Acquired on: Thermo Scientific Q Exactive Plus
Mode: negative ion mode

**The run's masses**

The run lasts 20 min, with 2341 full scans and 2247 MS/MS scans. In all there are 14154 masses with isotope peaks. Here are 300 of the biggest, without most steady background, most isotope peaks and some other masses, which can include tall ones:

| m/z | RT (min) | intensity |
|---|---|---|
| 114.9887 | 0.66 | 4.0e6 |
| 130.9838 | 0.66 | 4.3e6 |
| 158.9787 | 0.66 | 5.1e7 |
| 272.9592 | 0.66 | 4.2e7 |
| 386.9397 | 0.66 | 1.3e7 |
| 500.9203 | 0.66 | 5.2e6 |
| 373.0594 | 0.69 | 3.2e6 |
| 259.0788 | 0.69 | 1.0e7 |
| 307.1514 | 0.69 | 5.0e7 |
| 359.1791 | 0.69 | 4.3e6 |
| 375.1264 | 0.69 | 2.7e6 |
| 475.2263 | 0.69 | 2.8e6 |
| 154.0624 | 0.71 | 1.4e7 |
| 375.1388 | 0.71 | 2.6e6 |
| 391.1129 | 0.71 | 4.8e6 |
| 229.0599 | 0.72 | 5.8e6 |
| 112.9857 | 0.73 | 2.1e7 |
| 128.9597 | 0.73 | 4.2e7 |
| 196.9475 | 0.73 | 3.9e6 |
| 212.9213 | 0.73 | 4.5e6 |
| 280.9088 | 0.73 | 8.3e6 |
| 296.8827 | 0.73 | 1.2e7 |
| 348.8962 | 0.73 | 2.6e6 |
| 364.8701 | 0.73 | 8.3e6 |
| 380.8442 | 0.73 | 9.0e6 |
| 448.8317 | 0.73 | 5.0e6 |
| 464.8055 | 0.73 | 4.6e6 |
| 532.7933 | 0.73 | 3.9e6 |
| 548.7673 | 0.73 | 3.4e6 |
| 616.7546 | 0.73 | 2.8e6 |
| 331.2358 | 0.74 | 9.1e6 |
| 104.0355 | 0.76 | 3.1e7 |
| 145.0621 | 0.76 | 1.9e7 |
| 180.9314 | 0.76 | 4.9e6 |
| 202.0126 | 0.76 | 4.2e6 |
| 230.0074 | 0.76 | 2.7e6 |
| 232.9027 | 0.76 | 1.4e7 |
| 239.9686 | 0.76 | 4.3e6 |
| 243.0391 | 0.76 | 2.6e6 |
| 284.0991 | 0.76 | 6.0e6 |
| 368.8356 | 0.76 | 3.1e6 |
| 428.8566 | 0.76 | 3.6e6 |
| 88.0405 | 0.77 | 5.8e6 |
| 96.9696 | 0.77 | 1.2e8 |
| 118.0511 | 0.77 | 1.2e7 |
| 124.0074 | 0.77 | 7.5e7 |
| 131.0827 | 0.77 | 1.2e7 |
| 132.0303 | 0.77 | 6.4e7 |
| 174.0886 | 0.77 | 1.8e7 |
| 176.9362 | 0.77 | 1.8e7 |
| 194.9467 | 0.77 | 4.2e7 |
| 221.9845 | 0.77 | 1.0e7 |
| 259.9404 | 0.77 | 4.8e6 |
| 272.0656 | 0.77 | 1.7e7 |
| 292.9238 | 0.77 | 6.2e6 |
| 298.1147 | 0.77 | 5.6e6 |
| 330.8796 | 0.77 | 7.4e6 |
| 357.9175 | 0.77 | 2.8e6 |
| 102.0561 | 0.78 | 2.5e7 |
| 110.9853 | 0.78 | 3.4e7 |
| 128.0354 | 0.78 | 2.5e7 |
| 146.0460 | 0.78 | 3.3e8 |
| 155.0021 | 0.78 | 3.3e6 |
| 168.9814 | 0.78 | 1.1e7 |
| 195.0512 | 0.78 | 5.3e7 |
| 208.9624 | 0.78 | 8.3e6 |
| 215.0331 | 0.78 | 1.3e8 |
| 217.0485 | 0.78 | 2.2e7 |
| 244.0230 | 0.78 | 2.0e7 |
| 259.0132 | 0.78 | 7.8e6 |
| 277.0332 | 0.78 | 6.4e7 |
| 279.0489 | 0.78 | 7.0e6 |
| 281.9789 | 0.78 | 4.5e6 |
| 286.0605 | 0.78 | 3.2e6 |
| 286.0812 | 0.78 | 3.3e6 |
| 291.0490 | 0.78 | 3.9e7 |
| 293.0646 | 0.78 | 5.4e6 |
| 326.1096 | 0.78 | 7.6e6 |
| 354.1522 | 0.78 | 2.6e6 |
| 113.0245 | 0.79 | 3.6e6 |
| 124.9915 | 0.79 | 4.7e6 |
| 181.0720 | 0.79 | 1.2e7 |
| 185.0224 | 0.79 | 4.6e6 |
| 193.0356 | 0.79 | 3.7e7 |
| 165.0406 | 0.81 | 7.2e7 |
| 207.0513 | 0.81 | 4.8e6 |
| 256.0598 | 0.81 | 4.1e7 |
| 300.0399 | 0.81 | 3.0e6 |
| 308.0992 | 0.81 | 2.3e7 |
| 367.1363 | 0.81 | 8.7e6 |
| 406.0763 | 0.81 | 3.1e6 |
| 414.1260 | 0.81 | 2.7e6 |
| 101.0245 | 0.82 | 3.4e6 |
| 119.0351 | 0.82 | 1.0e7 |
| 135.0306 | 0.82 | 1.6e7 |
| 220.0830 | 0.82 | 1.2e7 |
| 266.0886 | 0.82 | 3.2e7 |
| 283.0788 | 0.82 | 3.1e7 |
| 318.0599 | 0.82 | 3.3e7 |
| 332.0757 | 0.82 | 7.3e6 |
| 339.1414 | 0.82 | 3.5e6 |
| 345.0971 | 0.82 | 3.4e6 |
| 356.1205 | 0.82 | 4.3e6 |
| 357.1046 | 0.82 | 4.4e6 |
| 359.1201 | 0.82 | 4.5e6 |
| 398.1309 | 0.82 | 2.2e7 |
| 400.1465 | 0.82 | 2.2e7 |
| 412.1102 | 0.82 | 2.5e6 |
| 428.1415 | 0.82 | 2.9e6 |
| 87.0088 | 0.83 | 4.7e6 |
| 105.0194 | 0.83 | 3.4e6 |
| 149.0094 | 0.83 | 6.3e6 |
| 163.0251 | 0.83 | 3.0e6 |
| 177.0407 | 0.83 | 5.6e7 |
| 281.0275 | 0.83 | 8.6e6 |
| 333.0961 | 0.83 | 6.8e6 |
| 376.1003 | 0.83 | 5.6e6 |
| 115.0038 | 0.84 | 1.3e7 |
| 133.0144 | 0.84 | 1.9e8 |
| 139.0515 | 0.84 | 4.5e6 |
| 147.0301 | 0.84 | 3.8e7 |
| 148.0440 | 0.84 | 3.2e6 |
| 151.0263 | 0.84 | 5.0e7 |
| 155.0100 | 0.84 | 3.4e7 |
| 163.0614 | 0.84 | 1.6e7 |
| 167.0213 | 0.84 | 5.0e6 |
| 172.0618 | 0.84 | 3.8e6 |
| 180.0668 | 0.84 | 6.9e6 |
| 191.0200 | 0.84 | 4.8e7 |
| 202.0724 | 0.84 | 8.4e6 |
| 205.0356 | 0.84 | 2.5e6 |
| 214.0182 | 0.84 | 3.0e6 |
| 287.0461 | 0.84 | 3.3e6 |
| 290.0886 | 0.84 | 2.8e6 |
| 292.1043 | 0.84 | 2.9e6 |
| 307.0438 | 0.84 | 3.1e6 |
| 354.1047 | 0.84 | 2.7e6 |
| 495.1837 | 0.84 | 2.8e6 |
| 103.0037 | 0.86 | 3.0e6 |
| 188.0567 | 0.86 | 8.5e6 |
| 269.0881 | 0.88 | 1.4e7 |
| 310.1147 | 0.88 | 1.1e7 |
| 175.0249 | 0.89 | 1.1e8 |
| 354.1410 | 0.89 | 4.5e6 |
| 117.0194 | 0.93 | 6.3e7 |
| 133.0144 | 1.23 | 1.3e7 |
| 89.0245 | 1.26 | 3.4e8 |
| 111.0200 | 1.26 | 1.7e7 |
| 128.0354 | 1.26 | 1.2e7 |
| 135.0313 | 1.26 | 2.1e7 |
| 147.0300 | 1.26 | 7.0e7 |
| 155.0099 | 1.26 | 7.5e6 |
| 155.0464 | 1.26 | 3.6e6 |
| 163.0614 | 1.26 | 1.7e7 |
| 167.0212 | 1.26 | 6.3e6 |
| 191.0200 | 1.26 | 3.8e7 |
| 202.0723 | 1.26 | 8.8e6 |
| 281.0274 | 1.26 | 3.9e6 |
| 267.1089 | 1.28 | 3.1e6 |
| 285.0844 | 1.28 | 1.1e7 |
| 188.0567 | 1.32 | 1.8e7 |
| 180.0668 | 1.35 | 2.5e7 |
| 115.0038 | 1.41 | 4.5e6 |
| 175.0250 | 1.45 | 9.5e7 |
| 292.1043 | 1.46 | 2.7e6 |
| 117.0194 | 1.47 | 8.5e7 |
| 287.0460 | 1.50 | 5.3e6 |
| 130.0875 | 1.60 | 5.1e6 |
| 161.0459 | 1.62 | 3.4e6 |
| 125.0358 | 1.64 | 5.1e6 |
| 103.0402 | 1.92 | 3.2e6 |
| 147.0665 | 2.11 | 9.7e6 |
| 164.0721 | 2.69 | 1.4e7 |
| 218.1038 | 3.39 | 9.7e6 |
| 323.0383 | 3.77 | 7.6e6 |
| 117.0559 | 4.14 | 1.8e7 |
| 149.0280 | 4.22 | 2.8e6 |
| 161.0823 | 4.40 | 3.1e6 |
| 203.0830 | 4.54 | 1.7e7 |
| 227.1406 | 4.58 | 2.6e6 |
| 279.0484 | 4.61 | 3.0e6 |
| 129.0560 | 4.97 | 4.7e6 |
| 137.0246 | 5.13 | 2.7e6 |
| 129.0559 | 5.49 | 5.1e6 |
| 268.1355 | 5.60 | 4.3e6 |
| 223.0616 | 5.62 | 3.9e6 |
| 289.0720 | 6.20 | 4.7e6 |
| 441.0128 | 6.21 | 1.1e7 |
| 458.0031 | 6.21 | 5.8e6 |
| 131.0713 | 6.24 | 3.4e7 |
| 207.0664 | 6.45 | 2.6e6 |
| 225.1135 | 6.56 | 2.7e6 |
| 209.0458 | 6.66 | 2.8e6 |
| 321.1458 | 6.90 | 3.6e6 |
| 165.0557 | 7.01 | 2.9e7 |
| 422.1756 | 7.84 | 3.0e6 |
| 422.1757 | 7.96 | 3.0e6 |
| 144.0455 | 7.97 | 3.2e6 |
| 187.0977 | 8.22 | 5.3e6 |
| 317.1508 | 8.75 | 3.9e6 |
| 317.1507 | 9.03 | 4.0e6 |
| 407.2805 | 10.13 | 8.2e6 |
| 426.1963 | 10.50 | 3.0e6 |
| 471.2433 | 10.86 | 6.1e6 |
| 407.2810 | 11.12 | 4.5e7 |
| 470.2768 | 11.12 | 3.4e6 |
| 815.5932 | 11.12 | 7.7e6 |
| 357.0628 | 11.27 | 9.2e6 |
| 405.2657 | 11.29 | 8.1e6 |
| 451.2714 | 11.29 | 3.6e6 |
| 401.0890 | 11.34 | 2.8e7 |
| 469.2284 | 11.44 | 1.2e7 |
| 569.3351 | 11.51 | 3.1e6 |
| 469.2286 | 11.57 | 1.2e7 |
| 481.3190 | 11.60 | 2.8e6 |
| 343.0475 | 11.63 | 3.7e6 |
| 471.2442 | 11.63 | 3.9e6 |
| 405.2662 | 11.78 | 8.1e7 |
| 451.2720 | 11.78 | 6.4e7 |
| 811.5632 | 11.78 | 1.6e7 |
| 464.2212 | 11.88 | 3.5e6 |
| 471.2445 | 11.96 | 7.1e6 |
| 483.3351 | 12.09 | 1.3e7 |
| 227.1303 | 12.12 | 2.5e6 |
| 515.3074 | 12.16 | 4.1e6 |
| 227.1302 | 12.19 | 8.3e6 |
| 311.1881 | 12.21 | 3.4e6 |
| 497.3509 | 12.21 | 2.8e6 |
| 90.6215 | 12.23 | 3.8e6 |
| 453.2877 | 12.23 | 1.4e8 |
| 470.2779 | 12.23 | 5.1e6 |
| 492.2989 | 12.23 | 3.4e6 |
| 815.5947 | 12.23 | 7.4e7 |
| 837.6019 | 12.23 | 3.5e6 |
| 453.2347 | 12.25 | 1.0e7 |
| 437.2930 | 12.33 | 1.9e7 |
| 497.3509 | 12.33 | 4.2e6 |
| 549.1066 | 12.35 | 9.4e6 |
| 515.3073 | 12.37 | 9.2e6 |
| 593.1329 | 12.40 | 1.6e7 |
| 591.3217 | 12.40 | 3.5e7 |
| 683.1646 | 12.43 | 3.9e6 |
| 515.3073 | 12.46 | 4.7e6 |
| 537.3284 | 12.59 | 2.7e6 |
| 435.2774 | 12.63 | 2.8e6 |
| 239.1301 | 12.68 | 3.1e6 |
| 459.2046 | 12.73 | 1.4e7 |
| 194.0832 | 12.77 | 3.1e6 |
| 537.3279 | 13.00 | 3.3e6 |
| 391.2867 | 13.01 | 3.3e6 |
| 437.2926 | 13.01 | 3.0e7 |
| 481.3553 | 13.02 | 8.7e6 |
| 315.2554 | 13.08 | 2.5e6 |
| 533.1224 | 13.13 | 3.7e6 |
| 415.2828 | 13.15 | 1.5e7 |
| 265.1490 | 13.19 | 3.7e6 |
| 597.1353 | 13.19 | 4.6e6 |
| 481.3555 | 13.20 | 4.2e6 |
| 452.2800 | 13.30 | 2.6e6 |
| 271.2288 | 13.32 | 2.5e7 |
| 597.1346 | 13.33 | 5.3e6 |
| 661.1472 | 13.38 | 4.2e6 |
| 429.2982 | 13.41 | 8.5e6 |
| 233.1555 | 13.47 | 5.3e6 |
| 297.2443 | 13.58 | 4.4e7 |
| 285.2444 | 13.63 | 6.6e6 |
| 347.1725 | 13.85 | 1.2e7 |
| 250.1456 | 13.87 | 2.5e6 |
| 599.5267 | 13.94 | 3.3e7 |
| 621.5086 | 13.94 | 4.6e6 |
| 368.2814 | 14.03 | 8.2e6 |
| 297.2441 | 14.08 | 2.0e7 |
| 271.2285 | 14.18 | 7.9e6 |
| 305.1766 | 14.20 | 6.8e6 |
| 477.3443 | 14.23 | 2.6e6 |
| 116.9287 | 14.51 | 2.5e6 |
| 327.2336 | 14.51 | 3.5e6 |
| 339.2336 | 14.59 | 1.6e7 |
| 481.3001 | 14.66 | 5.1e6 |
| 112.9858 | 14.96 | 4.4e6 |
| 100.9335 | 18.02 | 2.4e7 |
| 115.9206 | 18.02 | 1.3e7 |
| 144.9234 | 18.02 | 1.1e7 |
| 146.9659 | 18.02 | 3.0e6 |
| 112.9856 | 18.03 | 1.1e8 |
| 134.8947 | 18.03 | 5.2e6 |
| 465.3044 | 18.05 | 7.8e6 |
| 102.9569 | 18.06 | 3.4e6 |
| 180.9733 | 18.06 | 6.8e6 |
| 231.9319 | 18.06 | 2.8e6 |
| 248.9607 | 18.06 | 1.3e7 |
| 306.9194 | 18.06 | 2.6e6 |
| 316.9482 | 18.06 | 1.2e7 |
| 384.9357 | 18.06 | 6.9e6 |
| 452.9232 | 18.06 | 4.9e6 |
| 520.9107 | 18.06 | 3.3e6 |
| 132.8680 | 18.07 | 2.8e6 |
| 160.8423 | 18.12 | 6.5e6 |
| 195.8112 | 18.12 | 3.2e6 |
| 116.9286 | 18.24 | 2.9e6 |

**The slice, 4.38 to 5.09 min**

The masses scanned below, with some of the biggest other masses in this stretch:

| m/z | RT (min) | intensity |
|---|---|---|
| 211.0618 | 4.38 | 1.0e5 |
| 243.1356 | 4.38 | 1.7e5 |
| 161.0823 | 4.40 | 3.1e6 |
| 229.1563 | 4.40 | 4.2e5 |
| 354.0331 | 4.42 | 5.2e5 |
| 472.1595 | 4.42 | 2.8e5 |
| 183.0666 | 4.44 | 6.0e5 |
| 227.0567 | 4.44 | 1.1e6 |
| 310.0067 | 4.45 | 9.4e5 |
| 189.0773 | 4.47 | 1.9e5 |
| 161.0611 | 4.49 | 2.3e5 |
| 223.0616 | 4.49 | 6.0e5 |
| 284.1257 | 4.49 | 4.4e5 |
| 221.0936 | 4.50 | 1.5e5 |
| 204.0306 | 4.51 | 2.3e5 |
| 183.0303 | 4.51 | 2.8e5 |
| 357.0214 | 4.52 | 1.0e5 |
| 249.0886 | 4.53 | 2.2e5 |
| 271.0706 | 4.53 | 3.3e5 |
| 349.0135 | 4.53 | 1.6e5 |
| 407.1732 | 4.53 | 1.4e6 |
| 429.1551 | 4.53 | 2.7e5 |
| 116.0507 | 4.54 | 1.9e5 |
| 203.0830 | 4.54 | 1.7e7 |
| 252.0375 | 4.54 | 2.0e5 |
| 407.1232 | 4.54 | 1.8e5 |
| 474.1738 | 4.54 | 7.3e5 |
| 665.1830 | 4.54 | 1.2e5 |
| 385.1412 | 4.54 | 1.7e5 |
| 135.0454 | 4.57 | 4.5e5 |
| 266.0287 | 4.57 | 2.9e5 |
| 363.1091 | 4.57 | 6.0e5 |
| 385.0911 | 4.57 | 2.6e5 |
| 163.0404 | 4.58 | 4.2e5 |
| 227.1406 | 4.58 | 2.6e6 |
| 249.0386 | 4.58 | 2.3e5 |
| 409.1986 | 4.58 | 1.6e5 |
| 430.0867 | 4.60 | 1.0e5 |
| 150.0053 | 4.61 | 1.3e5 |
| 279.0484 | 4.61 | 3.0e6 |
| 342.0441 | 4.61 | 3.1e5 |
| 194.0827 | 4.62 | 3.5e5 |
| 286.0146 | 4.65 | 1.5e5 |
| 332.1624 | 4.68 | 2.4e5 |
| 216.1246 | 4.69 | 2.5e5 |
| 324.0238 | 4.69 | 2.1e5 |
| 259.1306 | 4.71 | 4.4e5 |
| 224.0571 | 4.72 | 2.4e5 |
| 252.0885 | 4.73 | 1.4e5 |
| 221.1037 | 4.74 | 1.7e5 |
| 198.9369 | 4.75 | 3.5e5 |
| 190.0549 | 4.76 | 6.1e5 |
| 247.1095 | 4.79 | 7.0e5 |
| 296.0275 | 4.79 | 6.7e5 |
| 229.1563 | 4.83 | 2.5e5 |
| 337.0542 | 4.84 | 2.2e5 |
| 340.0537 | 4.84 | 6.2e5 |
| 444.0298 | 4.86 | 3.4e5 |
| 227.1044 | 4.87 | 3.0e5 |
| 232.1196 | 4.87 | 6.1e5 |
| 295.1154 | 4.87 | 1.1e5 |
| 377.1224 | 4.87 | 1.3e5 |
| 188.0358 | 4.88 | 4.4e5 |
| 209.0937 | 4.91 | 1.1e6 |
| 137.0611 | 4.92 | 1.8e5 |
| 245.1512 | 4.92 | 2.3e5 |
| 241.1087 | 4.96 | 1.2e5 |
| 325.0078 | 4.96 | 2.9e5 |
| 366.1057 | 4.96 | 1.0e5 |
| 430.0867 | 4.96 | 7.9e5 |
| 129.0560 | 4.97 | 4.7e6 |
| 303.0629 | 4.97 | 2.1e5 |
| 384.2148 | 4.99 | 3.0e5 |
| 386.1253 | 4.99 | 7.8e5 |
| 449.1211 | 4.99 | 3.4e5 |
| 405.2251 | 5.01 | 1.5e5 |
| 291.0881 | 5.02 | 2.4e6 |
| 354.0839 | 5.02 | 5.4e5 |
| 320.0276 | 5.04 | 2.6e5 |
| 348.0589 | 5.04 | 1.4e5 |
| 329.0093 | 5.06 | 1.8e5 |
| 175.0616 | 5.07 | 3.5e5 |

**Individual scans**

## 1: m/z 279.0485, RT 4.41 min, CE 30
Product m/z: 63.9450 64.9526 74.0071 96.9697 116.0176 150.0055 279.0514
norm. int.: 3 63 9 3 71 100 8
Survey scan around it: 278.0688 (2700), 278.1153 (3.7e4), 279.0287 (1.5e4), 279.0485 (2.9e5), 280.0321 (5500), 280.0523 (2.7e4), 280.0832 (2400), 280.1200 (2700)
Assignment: Ion C9H15N2O4S2-, likely [M-H]- of C9H16N2O4S2; structure open. Likely class: Carboxylic acids and derivatives.
Chance of each structure for C9H16N2O4S2 [M-H]-:
- 2-acetamido-3-(2-acetamidoethyldisulfanyl)propanoic acid, CC(=O)NCCSSCC(NC(C)=O)C(=O)O (in silico), p=15%
- CC(=O)NC(CSSCC(N)C(C)=O)C(=O)O (in silico), p=5%
- other, p=80%
Peaks:
- m/z 64.9526 HS2-
- m/z 74.0071 C2H4NS-
- m/z 116.0176 C4H6NOS-
- m/z 150.0055 C4H8NOS2-

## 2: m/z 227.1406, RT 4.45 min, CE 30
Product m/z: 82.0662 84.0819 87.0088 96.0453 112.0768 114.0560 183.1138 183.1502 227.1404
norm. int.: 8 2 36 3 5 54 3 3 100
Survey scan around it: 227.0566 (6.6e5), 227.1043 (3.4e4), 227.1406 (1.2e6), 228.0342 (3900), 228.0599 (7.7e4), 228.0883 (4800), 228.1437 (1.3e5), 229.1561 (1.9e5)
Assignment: [M-H]- of C11H20N2O3; probably Leucylproline, CC(C)CC(N)C(=O)N1CCCC1C(=O)O or a near isomer. Likely class: Carboxylic acids and derivatives.
Peaks:
- m/z 82.0662 C5H8N-
- m/z 84.0819 C5H10N-
- m/z 87.0088 C3H3O3-
- m/z 96.0453 C5H6NO-
- m/z 112.0768 C6H10NO-
- m/z 114.0560 C5H8NO2-
- m/z 183.1138 C9H15N2O2-
- m/z 183.1502 C10H19N2O-
- m/z 227.1404 C11H19N2O3- (precursor)

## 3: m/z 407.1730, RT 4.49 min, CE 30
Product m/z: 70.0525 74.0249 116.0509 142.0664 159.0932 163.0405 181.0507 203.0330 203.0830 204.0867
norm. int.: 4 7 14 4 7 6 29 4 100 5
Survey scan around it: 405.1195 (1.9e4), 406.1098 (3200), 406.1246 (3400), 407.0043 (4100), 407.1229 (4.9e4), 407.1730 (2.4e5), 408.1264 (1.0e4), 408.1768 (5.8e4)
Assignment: Composition C22H23N4O4-; not identified further.
Peaks:
- m/z 74.0249 C2H4NO2-
- m/z 116.0509 C8H6N-
- m/z 142.0664 C10H8N-
- m/z 159.0932 C10H11N2-
- m/z 163.0405 C9H7O3-
- m/z 181.0507 C9H9O4-
- m/z 203.0830 C11H11N2O2-

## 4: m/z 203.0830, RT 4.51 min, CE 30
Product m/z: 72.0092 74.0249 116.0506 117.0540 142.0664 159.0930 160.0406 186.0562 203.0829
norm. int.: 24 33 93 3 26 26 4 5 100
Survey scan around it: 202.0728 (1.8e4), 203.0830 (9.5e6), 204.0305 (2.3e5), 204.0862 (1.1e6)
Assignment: [M-H]- of Tryptophan (C11H12N2O2); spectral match. NC(Cc1c[nH]c2ccccc12)C(=O)O.
Peaks:
- m/z 72.0092 C2H2NO2-
- m/z 74.0249 C2H4NO2- glycinate
- m/z 116.0506 C8H6N- from *c1c[nH]c2ccccc12
- m/z 142.0664 C10H8N-
- m/z 159.0930 C10H11N2-
- m/z 186.0562 C11H8NO2-
- m/z 203.0829 C11H11N2O2- (precursor)

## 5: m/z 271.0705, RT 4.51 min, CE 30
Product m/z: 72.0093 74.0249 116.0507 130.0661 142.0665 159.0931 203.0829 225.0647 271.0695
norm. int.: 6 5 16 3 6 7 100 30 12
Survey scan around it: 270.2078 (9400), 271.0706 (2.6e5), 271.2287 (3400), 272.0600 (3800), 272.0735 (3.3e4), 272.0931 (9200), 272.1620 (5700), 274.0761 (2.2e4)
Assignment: Comes out with scan 4, and together they fit one molecule, C11H12N2O2, as [M-H]- there and [M-H+HCOONa]- here. So this ion is probably C12H12N2NaO4-.
Peaks:
- m/z 72.0093 C2H2NO2-
- m/z 74.0249 C2H4NO2-
- m/z 116.0507 C8H6N-
- m/z 142.0665 C10H8N-
- m/z 159.0931 C10H11N2-
- m/z 203.0829 C11H11N2O2-
- m/z 225.0647 C11H10N2NaO2-
- m/z 271.0695 C12H12N2NaO4- (precursor)

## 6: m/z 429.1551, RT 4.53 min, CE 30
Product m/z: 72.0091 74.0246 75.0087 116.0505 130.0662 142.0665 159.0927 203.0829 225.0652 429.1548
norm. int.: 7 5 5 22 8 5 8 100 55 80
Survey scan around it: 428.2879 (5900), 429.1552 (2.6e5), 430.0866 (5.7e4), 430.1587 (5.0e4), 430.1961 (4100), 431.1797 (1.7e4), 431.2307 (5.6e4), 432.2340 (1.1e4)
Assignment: Elutes with scan 4, and together they fit one molecule, C11H12N2O2, as [M-H]- there and [2M+Na-2H]- here. That would make the ion C22H22N4NaO4-.
Peaks:
- m/z 72.0091 C2H2NO2-
- m/z 74.0246 C2H4NO2-
- m/z 75.0087 C2H3O3-
- m/z 116.0505 C8H6N-
- m/z 130.0662 C9H8N-
- m/z 142.0665 C10H8N-
- m/z 159.0927 C10H11N2-
- m/z 203.0829 C11H11N2O2-
- m/z 225.0652 C11H10N2NaO2-
- m/z 429.1548 C22H22N4NaO4- (precursor)

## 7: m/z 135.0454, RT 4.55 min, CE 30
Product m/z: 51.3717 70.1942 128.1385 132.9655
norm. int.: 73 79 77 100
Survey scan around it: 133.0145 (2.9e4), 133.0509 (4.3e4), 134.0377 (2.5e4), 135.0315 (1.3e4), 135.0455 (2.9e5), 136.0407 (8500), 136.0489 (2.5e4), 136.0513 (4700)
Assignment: Best ion formula, uncertain: C8H7O2-. This scan alone may not settle the call. Much of the strong signal is not assigned to this ion.

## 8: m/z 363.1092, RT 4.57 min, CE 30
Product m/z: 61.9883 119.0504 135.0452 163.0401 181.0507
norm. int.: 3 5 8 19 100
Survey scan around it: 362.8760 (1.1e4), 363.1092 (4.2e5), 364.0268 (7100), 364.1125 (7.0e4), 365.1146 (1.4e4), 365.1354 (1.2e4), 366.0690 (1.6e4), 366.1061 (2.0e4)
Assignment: Composition C18H19O8-; not identified further. Likely class: Phenylpropanoic acids.
Peaks:
- m/z 119.0504 C8H7O-
- m/z 135.0452 C8H7O2-
- m/z 163.0401 C9H7O3-
- m/z 181.0507 C9H9O4-

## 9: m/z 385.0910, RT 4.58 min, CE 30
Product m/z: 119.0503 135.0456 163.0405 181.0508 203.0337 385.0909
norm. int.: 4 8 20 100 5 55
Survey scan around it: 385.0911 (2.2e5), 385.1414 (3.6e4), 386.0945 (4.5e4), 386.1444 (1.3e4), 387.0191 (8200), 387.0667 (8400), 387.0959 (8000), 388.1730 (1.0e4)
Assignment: Composition C18H18NaO8-; not identified further. Another ion of the same compound would help confirm this.
Peaks:
- m/z 135.0456 C8H7O2-
- m/z 163.0405 C9H7O3-
- m/z 181.0508 C9H9O4-
- m/z 385.0909 C18H18NaO8- (precursor)

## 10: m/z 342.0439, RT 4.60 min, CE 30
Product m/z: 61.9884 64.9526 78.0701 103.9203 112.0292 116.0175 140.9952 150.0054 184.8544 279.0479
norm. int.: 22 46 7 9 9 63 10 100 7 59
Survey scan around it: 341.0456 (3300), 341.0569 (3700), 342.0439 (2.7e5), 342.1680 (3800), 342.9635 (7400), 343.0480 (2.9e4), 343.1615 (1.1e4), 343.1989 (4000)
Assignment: Appears at about the same time as scan 1, and together they fit one molecule, C9H16N2O4S2, as [M-H]- there and [M+NO3]- here. Going by this scan only: Ranked ion formulas (unconfirmed): C9H16N3O7S2- 0.81. If C9H16N3O7S2-: peaks explained: 116.0175 C4H6NOS-, 64.9526 HS2-. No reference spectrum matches.

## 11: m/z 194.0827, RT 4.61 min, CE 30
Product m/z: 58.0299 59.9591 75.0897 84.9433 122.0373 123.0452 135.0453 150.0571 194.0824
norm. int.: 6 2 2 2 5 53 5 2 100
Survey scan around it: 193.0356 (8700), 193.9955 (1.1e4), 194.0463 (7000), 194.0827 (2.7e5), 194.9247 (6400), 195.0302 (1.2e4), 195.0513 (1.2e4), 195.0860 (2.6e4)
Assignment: N-Acetyldopamine, CC(=O)NCCc1ccc(O)c(O)c1; C10H13NO3, [M-H]-. No standard was run. Likely class: Phenols.
Chance of each structure for C10H13NO3 [M-H]-:
- N-Acetyldopamine, CC(=O)NCCc1ccc(O)c(O)c1, p=94%
- other, p=6%
Peaks:
- m/z 58.0299 C2H4NO-
- m/z 123.0452 C7H7O2- from *Cc1ccc(O)c(O)c1
- m/z 135.0453 C8H7O2- from *CCc1ccc(O)c(O)c1
- m/z 194.0824 C10H12NO3- (precursor)

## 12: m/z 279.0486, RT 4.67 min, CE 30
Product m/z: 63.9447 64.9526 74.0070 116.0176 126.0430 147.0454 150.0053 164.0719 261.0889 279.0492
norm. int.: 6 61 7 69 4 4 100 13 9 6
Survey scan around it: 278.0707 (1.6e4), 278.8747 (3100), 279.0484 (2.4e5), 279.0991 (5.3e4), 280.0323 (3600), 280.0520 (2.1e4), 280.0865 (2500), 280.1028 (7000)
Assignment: Ion C9H15N2O4S2-, likely [M-H]- of C9H16N2O4S2; structure open.
Chance of each structure for C9H16N2O4S2 [M-H]-:
- 2-acetamido-3-(2-acetamidoethyldisulfanyl)propanoic acid, CC(=O)NCCSSCC(NC(C)=O)C(=O)O (in silico), p=15%
- CC(=O)NC(CSSCC(N)C(C)=O)C(=O)O (in silico), p=5%
- other, p=80%
Peaks:
- m/z 64.9526 HS2-
- m/z 74.0070 C2H4NS-
- m/z 116.0176 C4H6NOS-
- m/z 147.0454 C9H7O2-
- m/z 150.0053 C4H8NOS2-
- m/z 164.0719 C9H10NO2-
- m/z 279.0492 C9H15N2O4S2- (precursor)

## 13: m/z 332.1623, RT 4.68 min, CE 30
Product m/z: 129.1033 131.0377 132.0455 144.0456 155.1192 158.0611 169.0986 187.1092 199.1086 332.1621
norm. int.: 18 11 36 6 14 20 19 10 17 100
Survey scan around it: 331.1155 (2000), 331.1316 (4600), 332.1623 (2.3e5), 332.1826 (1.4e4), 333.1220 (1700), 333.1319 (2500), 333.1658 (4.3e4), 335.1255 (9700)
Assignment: Ion C17H22N3O4-, likely [M-H]- of C17H23N3O4; structure open.
Peaks:
- m/z 129.1033 C6H13N2O-
- m/z 131.0377 C8H5NO-•
- m/z 132.0455 C8H6NO-
- m/z 144.0456 C9H6NO-
- m/z 155.1192 C8H15N2O-
- m/z 158.0611 C10H8NO-
- m/z 169.0986 C8H13N2O2-
- m/z 187.1092 C8H15N2O3-
- m/z 199.1086 C9H15N2O3-
- m/z 332.1621 C17H22N3O4- (precursor)

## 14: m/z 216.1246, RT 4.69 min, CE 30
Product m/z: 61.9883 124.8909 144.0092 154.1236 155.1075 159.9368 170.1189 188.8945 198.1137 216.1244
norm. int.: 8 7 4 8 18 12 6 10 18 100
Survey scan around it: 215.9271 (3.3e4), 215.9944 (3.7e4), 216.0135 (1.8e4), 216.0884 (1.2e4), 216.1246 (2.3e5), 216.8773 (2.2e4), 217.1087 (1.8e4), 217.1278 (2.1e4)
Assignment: Composition C10H18NO4-; not identified further.
Peaks:
- m/z 154.1236 C9H16NO-
- m/z 155.1075 C9H15O2-
- m/z 170.1189 C9H16NO2-
- m/z 198.1137 C10H16NO3-
- m/z 216.1244 C10H18NO4- (precursor)

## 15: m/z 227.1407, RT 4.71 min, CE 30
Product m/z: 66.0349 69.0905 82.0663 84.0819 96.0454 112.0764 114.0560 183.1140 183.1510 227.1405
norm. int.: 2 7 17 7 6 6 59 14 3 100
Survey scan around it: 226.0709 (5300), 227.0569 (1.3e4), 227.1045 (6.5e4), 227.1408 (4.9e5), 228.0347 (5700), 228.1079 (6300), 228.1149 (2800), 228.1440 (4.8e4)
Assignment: Composition C11H19N2O3-; not identified further.
Peaks:
- m/z 66.0349 C4H4N-
- m/z 82.0663 C5H8N-
- m/z 84.0819 C5H10N-
- m/z 96.0454 C5H6NO-
- m/z 112.0764 C6H10NO-
- m/z 114.0560 C5H8NO2-
- m/z 183.1140 C9H15N2O2-
- m/z 183.1510 C10H19N2O-
- m/z 227.1405 C11H19N2O3- (precursor)

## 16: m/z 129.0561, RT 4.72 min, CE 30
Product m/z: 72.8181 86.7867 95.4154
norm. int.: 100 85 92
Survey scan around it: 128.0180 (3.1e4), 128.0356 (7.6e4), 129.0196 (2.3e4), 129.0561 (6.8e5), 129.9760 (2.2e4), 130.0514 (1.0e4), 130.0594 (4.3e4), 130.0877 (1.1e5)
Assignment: Composition C6H9O3-; not identified further. This scan alone may not settle the call. Much of the strong signal is not assigned to this ion.

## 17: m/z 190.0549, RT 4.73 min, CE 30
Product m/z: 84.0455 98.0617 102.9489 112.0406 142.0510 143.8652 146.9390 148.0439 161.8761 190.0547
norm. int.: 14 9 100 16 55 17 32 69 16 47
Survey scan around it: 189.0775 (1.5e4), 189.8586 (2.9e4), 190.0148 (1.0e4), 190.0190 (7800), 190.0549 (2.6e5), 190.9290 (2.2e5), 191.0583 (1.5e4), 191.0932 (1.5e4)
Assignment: Composition C7H12NO3S-; not identified further.

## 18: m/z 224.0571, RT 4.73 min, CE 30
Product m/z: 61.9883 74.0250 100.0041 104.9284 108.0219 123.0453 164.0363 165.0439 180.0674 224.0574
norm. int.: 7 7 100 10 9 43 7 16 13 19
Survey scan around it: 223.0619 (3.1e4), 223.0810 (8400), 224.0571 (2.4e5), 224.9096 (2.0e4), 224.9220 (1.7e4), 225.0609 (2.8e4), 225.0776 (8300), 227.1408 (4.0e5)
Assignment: Composition C10H10NO5-; not identified further. Likely class: Carboxylic acids and derivatives.
Peaks:
- m/z 74.0250 C2H4NO2-
- m/z 100.0041 C3H2NO3-
- m/z 123.0453 C7H7O2-
- m/z 164.0363 C8H6NO3-
- m/z 165.0439 C8H7NO3-•
- m/z 180.0674 C9H10NO3-
- m/z 224.0574 C10H10NO5- (precursor)

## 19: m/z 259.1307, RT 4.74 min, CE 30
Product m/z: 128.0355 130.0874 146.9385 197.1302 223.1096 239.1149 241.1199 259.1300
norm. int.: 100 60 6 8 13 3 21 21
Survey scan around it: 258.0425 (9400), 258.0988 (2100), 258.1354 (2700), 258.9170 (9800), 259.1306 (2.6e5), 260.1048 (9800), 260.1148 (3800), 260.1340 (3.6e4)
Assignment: Composition C11H19N2O5-; not identified further.
Peaks:
- m/z 128.0355 C5H6NO3-
- m/z 130.0874 C6H12NO2-
- m/z 197.1302 C10H17N2O2-
- m/z 223.1096 C11H15N2O3-
- m/z 241.1199 C11H17N2O4-
- m/z 259.1300 C11H19N2O5- (precursor)

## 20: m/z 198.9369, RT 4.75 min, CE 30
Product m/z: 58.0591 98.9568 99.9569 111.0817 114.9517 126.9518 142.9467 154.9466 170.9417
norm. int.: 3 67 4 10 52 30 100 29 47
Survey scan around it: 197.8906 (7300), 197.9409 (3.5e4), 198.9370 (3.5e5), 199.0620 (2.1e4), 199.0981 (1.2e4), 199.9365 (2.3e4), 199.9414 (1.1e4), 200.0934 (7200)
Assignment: Likely inorganic or metal-containing ion.

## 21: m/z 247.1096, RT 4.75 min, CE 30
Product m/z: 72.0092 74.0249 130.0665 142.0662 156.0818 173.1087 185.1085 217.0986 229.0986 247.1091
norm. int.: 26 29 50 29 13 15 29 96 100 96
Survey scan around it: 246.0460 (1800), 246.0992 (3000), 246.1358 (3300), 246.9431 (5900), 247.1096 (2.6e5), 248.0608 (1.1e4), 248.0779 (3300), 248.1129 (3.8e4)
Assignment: Ion C13H15N2O3-, likely [M-H]- of C13H16N2O3; structure open.
Chance of each structure for C13H16N2O3 [M-H]-:
- 2-amino-3-[2-(2-hydroxyethyl)-1H-indol-3-yl]propanoic acid, NC(Cc1c(CCO)[nH]c2ccccc12)C(=O)O, p=34%
- NC(CC12OCCC1Nc1ccccc12)C(=O)O, p=9%
- NC(CC12CCOC1Nc1ccccc12)C(=O)O, p=6%
- NC(CC12COCC1Nc1ccccc12)C(=O)O, p=4%
- other, p=47%
Peaks:
- m/z 72.0092 C2H2NO2-
- m/z 74.0249 C2H4NO2-
- m/z 130.0665 C9H8N-
- m/z 142.0662 C10H8N-
- m/z 156.0818 C11H10N-
- m/z 173.1087 C11H13N2-
- m/z 185.1085 C12H13N2-
- m/z 217.0986 C12H13N2O2-
- m/z 229.0986 C13H13N2O2-
- m/z 247.1091 C13H15N2O3- (precursor)

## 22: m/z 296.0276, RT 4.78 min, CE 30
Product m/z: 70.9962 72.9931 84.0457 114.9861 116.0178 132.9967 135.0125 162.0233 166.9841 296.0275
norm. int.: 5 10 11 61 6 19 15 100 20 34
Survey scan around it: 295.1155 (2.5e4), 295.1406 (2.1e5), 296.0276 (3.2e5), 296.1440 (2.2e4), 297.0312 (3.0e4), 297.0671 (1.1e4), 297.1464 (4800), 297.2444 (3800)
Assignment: Best ion formula, uncertain: C9H14NO6S2-.
Peaks:
- m/z 70.9962 C3H3S-
- m/z 72.9931 C2HO3-
- m/z 84.0457 C4H6NO-
- m/z 114.9861 C4H3O2S-
- m/z 116.0178 C4H6NOS-
- m/z 132.9967 C4H5O3S-
- m/z 135.0125 C4H7O3S-
- m/z 162.0233 C5H8NO3S-
- m/z 166.9841 C4H7O3S2-
- m/z 296.0275 C9H14NO6S2- (precursor)

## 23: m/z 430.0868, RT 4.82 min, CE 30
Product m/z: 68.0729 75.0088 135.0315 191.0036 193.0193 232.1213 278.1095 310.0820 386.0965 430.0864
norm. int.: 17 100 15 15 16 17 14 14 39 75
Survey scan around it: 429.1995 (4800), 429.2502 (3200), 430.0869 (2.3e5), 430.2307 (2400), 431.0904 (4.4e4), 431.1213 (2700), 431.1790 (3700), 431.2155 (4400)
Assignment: Neutral losses: CO2 to 386.0965. Formula: undetermined. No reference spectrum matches.

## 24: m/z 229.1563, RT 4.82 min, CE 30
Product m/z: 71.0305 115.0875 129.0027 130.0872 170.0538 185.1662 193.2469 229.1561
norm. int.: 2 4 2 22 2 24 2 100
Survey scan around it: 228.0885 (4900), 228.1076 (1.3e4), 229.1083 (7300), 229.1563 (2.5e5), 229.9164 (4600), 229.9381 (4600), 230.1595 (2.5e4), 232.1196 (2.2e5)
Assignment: Ion C11H21N2O3-, likely [M-H]- of C11H22N2O3; structure open.
Chance of each structure for C11H22N2O3 [M-H]-:
- Valylleucine, CC(C)CC(NC(=O)C(N)C(C)C)C(=O)O, p=19%
- ValylIsoleucine, CCC(C)C(NC(=O)C(N)C(C)C)C(=O)O, p=10%
- other, p=71%
Peaks:
- m/z 115.0875 C5H11N2O-
- m/z 130.0872 C6H12NO2-
- m/z 185.1662 C10H21N2O-
- m/z 229.1561 C11H21N2O3- (precursor)

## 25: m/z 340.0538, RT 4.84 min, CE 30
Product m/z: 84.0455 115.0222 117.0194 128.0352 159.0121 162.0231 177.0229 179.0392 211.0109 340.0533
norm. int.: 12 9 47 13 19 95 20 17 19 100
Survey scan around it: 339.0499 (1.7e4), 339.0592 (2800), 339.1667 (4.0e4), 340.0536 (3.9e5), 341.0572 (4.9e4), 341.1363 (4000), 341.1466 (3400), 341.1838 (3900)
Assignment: Neutral losses: C5H7NO3 to 211.0109. Ranked ion formulas (unconfirmed): C11H18NO7S2- 0.51. If right, neutral C11H19NO7S2, [M-H]-. If C11H18NO7S2-: peaks explained: 211.0109 C6H11O4S2-, 179.0392 C6H11O4S-, 177.0229 C6H9O4S-, 162.0231 C5H8NO3S-, 159.0121 C6H7O3S-, 128.0352 C5H6NO3-, 117.0194 C4H5O4-, 115.0222 C5H7OS-, 84.0455 C4H6NO-. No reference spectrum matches.

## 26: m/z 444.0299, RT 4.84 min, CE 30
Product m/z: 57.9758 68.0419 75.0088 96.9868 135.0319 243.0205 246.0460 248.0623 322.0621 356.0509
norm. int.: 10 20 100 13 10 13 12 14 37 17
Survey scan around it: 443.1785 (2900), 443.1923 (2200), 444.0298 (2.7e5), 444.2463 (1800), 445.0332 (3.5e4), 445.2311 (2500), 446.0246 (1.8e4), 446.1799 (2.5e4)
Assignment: Formula: undetermined. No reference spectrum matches.

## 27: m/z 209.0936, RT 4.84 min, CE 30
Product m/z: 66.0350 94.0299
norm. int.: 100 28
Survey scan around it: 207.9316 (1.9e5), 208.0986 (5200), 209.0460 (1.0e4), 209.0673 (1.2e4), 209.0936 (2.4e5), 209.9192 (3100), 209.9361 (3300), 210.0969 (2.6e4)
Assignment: Ion C10H13N2O3-, likely [M-H]- of C10H14N2O3; structure open.
Chance of each structure for C10H14N2O3 [M-H]-:
- 3-methyl-2-(1H-pyrrole-2-carbonylamino)butanoic acid, CC(C)C(NC(=O)c1ccc[nH]1)C(=O)O, p=40%
- 1-(6-hydroxy-3-pyridyl)-4-(methylamino)butan-1-one, CNCCCC(=O)c1ccc(O)nc1O, p=5%
- CC(C)C(N)C(=O)n1cccc1C(=O)O (in silico), p=3%
- other, p=52%
Peaks:
- m/z 66.0350 C4H4N-
- m/z 94.0299 C5H4NO-

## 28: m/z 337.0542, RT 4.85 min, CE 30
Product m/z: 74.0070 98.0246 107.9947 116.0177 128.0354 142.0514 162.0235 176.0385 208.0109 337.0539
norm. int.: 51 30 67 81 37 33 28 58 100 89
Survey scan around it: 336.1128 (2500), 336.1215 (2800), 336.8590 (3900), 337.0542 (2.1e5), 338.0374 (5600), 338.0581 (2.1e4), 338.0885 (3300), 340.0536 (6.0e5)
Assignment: Ion C11H17N2O6S2-, likely [M-H]- of C11H18N2O6S2; structure open. Likely class: Carboxylic acids and derivatives.
Chance of each structure for C11H18N2O6S2 [M-H]-:
- COC(=O)C(CSSCC(NC(C)=O)C(=O)O)NC(C)=O (in silico), p=9%
- CC(=O)NCC(CSSCC(CNC=O)C(=O)O)C(=O)O, p=3%
- other, p=88%
Peaks:
- m/z 74.0070 C2H4NS-
- m/z 98.0246 C4H4NO2-
- m/z 116.0177 C4H6NOS-
- m/z 128.0354 C5H6NO3-
- m/z 142.0514 C6H8NO3-
- m/z 162.0235 C5H8NO3S-
- m/z 176.0385 C6H10NO3S-
- m/z 208.0109 C6H10NO3S2-
- m/z 337.0539 C11H17N2O6S2- (precursor)

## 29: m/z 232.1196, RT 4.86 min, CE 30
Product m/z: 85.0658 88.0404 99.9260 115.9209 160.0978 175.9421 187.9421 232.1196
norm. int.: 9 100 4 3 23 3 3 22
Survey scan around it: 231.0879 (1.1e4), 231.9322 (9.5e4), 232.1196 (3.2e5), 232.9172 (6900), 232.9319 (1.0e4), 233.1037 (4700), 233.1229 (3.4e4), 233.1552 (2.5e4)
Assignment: Ion C10H18NO5-, likely [M-H]- of C10H19NO5; structure open.
Chance of each structure for C10H19NO5 [M-H]-:
- CC(O)C(C)(C)C(O)C(=O)NCCC(=O)O, p=45%
- CC(C)(CCO)C(O)C(=O)NCCC(=O)O, p=4%
- COCC(C)(C)C(O)C(=O)NCCC(=O)O, p=3%
- other, p=48%
Peaks:
- m/z 85.0658 C5H9O-
- m/z 88.0404 C3H6NO2-
- m/z 160.0978 C7H14NO3-
- m/z 232.1196 C10H18NO5- (precursor)

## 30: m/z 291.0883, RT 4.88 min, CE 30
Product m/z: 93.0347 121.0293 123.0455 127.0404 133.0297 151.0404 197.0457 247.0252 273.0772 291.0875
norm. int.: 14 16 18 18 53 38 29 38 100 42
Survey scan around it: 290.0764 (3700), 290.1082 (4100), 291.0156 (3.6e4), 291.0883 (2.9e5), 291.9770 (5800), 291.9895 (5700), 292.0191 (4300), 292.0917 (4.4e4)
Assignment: Ion C15H15O6-, likely [M-H]- of C15H16O6; structure open.
Peaks:
- m/z 93.0347 C6H5O-
- m/z 121.0293 C7H5O2-
- m/z 123.0455 C7H7O2-
- m/z 127.0404 C6H7O3-
- m/z 133.0297 C8H5O2-
- m/z 151.0404 C8H7O3-
- m/z 197.0457 C9H9O5-
- m/z 247.0252 C12H7O6-
- m/z 273.0772 C15H13O5-
- m/z 291.0875 C15H15O6- (precursor)

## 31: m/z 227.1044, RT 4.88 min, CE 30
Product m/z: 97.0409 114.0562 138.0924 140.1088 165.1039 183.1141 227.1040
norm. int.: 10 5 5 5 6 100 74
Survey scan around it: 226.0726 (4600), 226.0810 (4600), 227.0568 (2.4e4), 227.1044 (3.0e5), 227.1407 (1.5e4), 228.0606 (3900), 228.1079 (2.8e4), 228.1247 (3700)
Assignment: Ion C10H15N2O4-, likely [M-H]- of C10H16N2O4; structure open. Likely class: Carboxylic acids and derivatives.
Chance of each structure for C10H16N2O4 [M-H]-:
- CC(C)CC1NC(=O)C(CC(=O)O)NC1=O, p=14%
- 2-(5-butan-2-yl-3,6-dioxopiperazin-2-yl)acetic acid, CCC(C)C1NC(=O)C(CC(=O)O)NC1=O (in silico), p=8%
- other, p=78%
Peaks:
- m/z 97.0409 C4H5N2O-
- m/z 114.0562 C5H8NO2-
- m/z 138.0924 C8H12NO-
- m/z 140.1088 C8H14NO-
- m/z 165.1039 C9H13N2O-
- m/z 183.1141 C9H15N2O2-
- m/z 227.1040 C10H15N2O4- (precursor)

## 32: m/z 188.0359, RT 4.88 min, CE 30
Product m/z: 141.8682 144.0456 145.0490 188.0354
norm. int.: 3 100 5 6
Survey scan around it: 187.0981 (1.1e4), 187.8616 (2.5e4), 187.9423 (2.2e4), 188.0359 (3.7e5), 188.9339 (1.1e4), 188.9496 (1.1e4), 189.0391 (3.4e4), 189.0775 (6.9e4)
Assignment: Ion C10H6NO3-, likely [M-H]- of C10H7NO3; structure open.
Chance of each structure for C10H7NO3 [M-H]-:
- Kynurenic acid, O=C(O)c1cc(=O)c2ccccc2[nH]1, p=36%
- 4-oxo-1H-quinoline-3-carboxylic acid, O=C(O)c1cnc2ccccc2c1O, p=4%
- other, p=60%
Peaks:
- m/z 144.0456 C9H6NO-
- m/z 188.0354 C10H6NO3- (precursor)

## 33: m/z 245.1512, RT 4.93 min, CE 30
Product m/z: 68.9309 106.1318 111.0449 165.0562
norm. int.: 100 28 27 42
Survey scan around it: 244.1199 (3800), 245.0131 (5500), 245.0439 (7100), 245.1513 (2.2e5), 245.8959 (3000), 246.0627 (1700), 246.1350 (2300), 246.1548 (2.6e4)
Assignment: Best ion formula, uncertain: C11H21N2O4-. Much of the strong signal is not assigned to this ion.

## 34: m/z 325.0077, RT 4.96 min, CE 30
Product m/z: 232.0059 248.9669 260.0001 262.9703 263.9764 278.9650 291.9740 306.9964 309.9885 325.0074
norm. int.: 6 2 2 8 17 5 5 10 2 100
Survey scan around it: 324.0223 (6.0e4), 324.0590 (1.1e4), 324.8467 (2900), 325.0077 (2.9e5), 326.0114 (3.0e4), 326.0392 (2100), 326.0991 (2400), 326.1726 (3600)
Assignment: Best ion formula, uncertain: C11H9N4O4S2-.
Peaks:
- m/z 306.9964 C11H7N4O3S2-
- m/z 325.0074 C11H9N4O4S2- (precursor)

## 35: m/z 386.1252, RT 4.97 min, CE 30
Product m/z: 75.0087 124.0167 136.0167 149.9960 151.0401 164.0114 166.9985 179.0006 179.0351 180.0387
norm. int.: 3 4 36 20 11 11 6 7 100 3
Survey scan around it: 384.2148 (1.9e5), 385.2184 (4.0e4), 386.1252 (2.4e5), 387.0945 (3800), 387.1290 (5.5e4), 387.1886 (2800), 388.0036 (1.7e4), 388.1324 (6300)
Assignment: Best ion formula, uncertain: C20H20NO7-.
Peaks:
- m/z 136.0167 C7H4O3-•
- m/z 151.0401 C8H7O3-
- m/z 179.0351 C9H7O4-

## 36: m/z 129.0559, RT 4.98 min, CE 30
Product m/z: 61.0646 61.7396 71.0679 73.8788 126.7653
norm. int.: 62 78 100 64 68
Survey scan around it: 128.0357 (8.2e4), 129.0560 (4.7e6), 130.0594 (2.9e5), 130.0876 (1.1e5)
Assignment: Composition C6H9O3-; not identified further. Much of the strong signal is not assigned to this ion.

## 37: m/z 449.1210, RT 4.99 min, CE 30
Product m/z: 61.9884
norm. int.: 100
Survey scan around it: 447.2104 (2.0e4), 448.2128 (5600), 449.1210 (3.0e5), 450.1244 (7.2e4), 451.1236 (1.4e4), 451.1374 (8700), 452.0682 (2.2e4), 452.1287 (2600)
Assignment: Best ion formula, uncertain: C20H21N2O10-. Another ion of the same compound would help confirm this.

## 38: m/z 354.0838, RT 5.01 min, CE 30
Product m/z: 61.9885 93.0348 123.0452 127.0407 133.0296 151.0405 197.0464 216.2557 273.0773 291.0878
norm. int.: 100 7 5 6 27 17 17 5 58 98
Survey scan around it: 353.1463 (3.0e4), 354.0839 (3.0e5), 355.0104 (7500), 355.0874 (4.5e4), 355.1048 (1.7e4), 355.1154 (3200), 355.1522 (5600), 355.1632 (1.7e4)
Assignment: Appears at about the same time as scan 30, and together they fit one molecule, C15H16O6, as [M-H]- there and [M+NO3]- here. The ion is then C15H16NO9-.
Peaks:
- m/z 93.0348 C6H5O-
- m/z 123.0452 C7H7O2-
- m/z 127.0407 C6H7O3-
- m/z 133.0296 C8H5O2-
- m/z 151.0405 C8H7O3-
- m/z 197.0464 C9H9O5-

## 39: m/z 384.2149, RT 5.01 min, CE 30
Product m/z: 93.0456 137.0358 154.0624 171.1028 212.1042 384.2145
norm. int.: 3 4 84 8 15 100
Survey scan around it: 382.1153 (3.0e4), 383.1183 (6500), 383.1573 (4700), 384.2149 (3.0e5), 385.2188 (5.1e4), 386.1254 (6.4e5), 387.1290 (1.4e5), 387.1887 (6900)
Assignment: Ion C18H30N3O6-, likely [M-H]- of C18H31N3O6; structure open.
Peaks:
- m/z 137.0358 C6H5N2O2-
- m/z 154.0624 C6H8N3O2-
- m/z 171.1028 C9H15O3-
- m/z 212.1042 C9H14N3O3-
- m/z 384.2145 C18H30N3O6- (precursor)

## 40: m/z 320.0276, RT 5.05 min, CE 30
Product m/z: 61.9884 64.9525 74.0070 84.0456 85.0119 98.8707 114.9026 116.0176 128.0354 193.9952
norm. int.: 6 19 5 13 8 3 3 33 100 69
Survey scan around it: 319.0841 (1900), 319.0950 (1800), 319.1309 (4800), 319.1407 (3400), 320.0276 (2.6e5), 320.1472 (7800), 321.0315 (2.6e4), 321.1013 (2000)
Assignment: Level 4: C11H15NO6S2 | [M-H]-.
Peaks:
- m/z 64.9525 HS2-
- m/z 74.0070 C2H4NS-
- m/z 84.0456 C4H6NO-
- m/z 85.0119 C4H5S-
- m/z 116.0176 C4H6NOS-
- m/z 128.0354 C5H6NO3-
- m/z 193.9952 C5H8NO3S2-

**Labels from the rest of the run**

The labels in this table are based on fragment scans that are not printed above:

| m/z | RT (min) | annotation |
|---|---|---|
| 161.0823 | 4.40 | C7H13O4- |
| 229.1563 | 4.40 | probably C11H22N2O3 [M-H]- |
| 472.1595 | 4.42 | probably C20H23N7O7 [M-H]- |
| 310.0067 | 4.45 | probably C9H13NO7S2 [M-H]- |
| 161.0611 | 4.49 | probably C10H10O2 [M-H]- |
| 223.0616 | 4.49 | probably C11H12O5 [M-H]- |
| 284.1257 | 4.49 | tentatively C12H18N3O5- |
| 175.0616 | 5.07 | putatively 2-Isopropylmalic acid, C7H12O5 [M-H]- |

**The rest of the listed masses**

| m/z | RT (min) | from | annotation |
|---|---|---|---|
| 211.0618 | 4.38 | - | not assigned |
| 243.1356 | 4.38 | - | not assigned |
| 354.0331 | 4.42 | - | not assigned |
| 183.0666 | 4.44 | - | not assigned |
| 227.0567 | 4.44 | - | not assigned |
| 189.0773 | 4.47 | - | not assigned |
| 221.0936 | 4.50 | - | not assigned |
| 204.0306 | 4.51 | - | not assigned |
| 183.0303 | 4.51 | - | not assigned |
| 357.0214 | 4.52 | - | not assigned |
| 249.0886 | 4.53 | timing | probably [M+HCOO]- of the molecule that gives 203.0830 (putatively Tryptophan) |
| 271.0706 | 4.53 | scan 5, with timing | probably [M-H+HCOONa]- of the molecule that gives 203.0830 (putatively Tryptophan) |
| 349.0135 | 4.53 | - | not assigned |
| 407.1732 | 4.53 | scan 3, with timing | probably [2M-H]- of the molecule that gives 203.0830 (putatively Tryptophan) |
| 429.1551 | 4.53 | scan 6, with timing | probably [2M+Na-2H]- of the molecule that gives 203.0830 (putatively Tryptophan) |
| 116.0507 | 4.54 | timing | probably an in-source fragment of the molecule that gives 203.0830 (putatively Tryptophan) |
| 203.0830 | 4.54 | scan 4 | putatively Tryptophan, C11H12N2O2 [M-H]- |
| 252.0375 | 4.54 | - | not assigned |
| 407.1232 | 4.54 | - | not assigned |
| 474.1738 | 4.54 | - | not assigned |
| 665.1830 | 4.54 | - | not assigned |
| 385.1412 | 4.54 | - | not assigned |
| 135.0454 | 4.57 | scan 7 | tentatively C8H7O2- (the spectrum may be mixed) |
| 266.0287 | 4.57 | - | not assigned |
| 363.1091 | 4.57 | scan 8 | C18H19O8- |
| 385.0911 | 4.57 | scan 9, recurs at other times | probably C18H18NaO8- (perhaps background, or a peak's tail) |
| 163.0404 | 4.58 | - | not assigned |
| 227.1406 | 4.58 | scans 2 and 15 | likely Leucylproline or an isomer, C11H20N2O3 [M-H]- |
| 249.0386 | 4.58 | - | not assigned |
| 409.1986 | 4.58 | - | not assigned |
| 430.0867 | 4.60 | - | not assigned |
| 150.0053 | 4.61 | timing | probably an in-source fragment of the molecule that gives 279.0484 (C9H16N2O4S2) |
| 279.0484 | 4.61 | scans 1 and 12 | probably C9H16N2O4S2 [M-H]- |
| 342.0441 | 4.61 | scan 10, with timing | probably [M+NO3]- of the molecule that gives 279.0484 (C9H16N2O4S2) |
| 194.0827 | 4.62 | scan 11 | N-Acetyldopamine, C10H13NO3 [M-H]- |
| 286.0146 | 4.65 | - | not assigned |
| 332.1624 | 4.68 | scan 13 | probably C17H23N3O4 [M-H]- |
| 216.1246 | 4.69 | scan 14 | C10H18NO4- |
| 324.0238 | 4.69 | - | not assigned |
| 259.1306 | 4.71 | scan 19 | C11H19N2O5- |
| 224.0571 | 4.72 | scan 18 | C10H10NO5- |
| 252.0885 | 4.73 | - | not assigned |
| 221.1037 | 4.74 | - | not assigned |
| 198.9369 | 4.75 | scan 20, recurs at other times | probably an inorganic or metal-containing ion (perhaps background, or a peak's tail) |
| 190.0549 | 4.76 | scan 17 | probably C7H12NO3S- |
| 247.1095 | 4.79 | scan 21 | probably C13H16N2O3 [M-H]- |
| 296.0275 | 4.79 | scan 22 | tentatively C9H14NO6S2- |
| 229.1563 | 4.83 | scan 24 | probably C11H22N2O3 [M-H]- |
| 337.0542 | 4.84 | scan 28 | probably C11H18N2O6S2 [M-H]- |
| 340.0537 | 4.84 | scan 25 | not assigned |
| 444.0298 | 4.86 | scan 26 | not assigned |
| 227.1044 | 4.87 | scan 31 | probably C10H16N2O4 [M-H]- |
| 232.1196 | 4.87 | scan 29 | probably C10H19NO5 [M-H]- |
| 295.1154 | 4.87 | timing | probably [M+NO3]- of the molecule that gives 232.1196 (C10H19NO5) |
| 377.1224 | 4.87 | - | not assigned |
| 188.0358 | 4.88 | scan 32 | probably C10H7NO3 [M-H]- |
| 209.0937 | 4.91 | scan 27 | probably C10H14N2O3 [M-H]- |
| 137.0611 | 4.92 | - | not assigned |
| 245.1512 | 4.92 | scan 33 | tentatively C11H21N2O4- (the spectrum may be mixed) |
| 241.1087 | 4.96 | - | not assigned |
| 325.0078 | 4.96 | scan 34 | tentatively C11H9N4O4S2- |
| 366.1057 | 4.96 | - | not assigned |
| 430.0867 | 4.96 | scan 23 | not assigned |
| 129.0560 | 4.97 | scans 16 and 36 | probably C6H9O3- (the spectrum may be mixed) |
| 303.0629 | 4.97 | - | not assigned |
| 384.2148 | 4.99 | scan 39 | probably C18H31N3O6 [M-H]- |
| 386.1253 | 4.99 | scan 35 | tentatively C20H20NO7- |
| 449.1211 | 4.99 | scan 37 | tentatively C20H21N2O10- |
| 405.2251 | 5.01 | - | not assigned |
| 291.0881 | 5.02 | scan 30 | probably C15H16O6 [M-H]- |
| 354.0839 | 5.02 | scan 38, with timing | probably [M+NO3]- of the molecule that gives 291.0881 (C15H16O6) |
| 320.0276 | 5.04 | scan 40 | probably C11H15NO6S2 [M-H]- |
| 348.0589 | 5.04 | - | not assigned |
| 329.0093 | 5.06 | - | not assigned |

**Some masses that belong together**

- At 4.54 min, 6 masses probably come from one molecule, putatively Tryptophan (C11H12N2O2): 203.0830 [M-H]-, 249.0886 [M+HCOO]-, 271.0706 [M-H+HCOONa]-, 407.1732 [2M-H]-, 429.1551 [2M+Na-2H]- and 116.0507 fragment.
- At 4.61 min, 3 masses probably come from one molecule, C9H16N2O4S2: 279.0484 [M-H]-, 342.0441 [M+NO3]- and 150.0053 fragment.
- At 4.87 min, 2 masses probably come from one molecule, C10H19NO5: 232.1196 [M-H]- and 295.1154 [M+NO3]-.
- At 5.02 min, 2 masses probably come from one molecule, C15H16O6: 291.0881 [M-H]- and 354.0839 [M+NO3]-.